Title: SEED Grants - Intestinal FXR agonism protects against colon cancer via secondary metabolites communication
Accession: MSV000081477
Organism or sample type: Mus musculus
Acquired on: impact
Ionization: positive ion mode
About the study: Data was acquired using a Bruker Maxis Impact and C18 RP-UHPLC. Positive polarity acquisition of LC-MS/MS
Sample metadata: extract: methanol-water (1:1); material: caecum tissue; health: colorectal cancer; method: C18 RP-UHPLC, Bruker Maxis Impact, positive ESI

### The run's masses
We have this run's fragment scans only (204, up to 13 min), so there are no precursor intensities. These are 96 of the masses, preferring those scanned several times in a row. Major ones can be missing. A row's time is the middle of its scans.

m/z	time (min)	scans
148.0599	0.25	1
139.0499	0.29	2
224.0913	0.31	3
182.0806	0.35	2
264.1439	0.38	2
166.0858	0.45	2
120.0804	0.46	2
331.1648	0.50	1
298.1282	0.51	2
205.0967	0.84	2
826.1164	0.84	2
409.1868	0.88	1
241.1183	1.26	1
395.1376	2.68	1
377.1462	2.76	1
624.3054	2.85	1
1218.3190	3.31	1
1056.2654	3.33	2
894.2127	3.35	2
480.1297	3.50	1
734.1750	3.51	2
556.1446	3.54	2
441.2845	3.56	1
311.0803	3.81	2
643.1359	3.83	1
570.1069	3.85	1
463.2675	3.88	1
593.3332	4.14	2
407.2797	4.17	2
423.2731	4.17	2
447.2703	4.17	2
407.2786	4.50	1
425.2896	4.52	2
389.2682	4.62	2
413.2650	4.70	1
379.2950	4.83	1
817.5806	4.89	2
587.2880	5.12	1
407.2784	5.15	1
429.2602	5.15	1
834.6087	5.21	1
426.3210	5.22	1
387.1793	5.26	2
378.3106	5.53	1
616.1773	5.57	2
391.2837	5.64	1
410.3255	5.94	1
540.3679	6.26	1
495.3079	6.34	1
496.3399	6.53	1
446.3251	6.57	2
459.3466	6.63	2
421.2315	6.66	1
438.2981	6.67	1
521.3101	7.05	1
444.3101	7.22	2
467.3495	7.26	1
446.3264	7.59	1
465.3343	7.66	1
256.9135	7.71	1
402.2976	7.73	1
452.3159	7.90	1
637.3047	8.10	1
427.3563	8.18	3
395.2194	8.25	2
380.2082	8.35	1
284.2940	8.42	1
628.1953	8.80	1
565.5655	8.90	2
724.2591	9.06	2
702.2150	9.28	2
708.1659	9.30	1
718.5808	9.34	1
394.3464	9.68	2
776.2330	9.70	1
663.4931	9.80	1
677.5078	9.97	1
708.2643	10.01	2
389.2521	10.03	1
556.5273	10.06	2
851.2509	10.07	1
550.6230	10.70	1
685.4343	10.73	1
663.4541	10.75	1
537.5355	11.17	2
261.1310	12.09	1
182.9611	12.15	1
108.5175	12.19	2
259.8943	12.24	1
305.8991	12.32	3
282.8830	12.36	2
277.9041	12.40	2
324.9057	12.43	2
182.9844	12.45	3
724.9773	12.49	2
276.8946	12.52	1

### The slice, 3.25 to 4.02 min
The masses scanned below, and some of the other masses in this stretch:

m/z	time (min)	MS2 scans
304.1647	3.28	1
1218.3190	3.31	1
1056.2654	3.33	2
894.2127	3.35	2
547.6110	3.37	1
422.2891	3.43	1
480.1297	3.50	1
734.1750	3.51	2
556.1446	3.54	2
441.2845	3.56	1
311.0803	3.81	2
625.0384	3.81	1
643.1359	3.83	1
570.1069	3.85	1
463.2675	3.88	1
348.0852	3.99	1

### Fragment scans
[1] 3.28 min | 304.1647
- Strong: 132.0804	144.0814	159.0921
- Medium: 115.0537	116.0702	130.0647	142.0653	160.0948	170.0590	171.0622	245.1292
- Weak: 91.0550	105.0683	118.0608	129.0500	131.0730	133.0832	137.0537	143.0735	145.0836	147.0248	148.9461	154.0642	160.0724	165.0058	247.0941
C16H22N3O3+; most likely C16H21N3O3 as [M+H]+. No structure assigned. This scan alone may not settle the call.
Candidates for C16H21N3O3 [M+H]+, with the chance of each: tryptophylvaline, CC(C)C(NC(=O)C(N)Cc1c[nH]c2ccccc12)C(=O)O 0.27 | COC(=O)C(C)(C)NC(=O)C(N)Cc1c[nH]c2ccccc12 (in silico) 0.03 | Val-trp, CC(C)C(N)C(=O)NC(Cc1c[nH]c2ccccc12)C(=O)O 0.03 | not listed 0.67

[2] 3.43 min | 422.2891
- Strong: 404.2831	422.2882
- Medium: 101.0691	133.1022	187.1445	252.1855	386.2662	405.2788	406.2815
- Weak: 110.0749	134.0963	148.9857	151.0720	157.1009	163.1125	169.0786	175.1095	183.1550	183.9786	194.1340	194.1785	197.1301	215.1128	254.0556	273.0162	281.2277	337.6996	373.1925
Ion formula probably C24H40NO5+.

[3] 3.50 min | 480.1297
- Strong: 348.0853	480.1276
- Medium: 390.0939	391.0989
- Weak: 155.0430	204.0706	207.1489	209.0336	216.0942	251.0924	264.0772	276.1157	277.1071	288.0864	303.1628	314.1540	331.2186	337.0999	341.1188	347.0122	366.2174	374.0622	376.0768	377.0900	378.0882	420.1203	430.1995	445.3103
Ion formula probably C25H22NO9+. This scan alone may not settle the call.
Candidates for C25H21NO9 [M+H]+, with the chance of each: O=C1OC2(c3ccc(O)cc3Oc3cc(O)ccc32)c2ccc(NC3OCC(O)C(O)C3O)cc21 (in silico) 0.06 | O=C1OC2(c3ccc(O)cc3Oc3cc(O)ccc32)c2cc(NC3OCC(O)C(O)C3O)ccc21 (in silico) 0.05 | not listed 0.89

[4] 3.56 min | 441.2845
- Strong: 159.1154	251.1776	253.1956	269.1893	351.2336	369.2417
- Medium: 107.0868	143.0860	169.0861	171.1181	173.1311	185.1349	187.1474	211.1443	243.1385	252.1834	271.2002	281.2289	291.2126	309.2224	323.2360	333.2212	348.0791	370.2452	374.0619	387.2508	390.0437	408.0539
Ion formula probably C24H41O7+. Another ion of the same compound would help confirm this. Much of the strong signal is not assigned to this ion.

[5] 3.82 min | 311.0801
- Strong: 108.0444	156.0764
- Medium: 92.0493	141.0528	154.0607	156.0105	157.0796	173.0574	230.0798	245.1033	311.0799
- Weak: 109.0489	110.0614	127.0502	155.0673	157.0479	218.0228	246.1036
Likely Sulfadimethoxine, COc1cc(NS(=O)(=O)c2ccc(N)cc2)nc(OC)n1 (C12H14N4O4S, [M+H]+).
Candidates for C12H14N4O4S [M+H]+, with the chance of each: Sulfadimethoxine, COc1cc(NS(=O)(=O)c2ccc(N)cc2)nc(OC)n1 0.78 | sulphamoprine, COc1cc(OC)nc(NS(=O)(=O)c2ccc(N)cc2)n1 0.09 | Sulfadoxine, COc1ncnc(NS(=O)(=O)c2ccc(N)cc2)c1OC 0.05 | not listed 0.08

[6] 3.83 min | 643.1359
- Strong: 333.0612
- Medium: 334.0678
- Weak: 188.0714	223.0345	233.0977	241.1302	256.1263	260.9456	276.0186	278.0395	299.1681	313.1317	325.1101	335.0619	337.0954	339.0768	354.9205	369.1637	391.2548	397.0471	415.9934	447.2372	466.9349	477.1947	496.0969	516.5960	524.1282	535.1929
Comes out with scan 5, and the two masses fit one molecule, C12H14N4O4S, as [M+H]+ there and [2M+Na]+ here. So this ion is probably C24H28N8NaO8S2+.

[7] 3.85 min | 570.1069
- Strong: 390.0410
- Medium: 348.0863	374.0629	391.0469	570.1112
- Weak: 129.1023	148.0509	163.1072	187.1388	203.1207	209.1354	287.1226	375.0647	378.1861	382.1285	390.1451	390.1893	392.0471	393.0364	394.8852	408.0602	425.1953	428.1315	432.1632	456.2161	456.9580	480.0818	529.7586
Ion formula probably C27H24NO11S+. This scan alone may not settle the call.

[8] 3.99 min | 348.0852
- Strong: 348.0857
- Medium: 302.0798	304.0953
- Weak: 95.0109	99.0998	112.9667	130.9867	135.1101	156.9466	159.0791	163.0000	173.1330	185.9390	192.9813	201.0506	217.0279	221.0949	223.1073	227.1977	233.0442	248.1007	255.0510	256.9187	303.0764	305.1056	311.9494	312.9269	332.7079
Neutral losses: CO2 to 304.0953, CH2O2 to 302.0798. Tentatively 5-Aminofluorescein, Nc1ccc2c(c1)C(=O)OC21c2ccc(O)cc2Oc2cc(O)ccc21 (C20H13NO5, [M+H]+).

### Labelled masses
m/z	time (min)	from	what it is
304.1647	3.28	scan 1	probably C16H21N3O3 [M+H]+
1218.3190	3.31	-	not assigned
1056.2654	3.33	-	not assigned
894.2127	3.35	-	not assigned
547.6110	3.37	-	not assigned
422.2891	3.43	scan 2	tentatively C24H40NO5+
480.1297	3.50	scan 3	tentatively C25H22NO9+
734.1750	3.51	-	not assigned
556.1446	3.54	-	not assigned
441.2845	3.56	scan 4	tentatively C24H41O7+ (the spectrum may be mixed)
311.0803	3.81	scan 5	likely Sulfadimethoxine, C12H14N4O4S [M+H]+, often an added standard
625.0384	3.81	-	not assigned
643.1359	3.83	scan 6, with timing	probably [2M+Na]+ of the molecule that gives 311.0803 (likely Sulfadimethoxine), often an added standard
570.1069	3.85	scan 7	tentatively C27H24NO11S+
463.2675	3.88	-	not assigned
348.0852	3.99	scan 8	tentatively 5-Aminofluorescein, C20H13NO5 [M+H]+

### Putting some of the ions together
- At 3.81 min, 2 masses probably come from one molecule, likely Sulfadimethoxine (C12H14N4O4S), often an added standard: 311.0803 [M+H]+ and 643.1359 [2M+Na]+.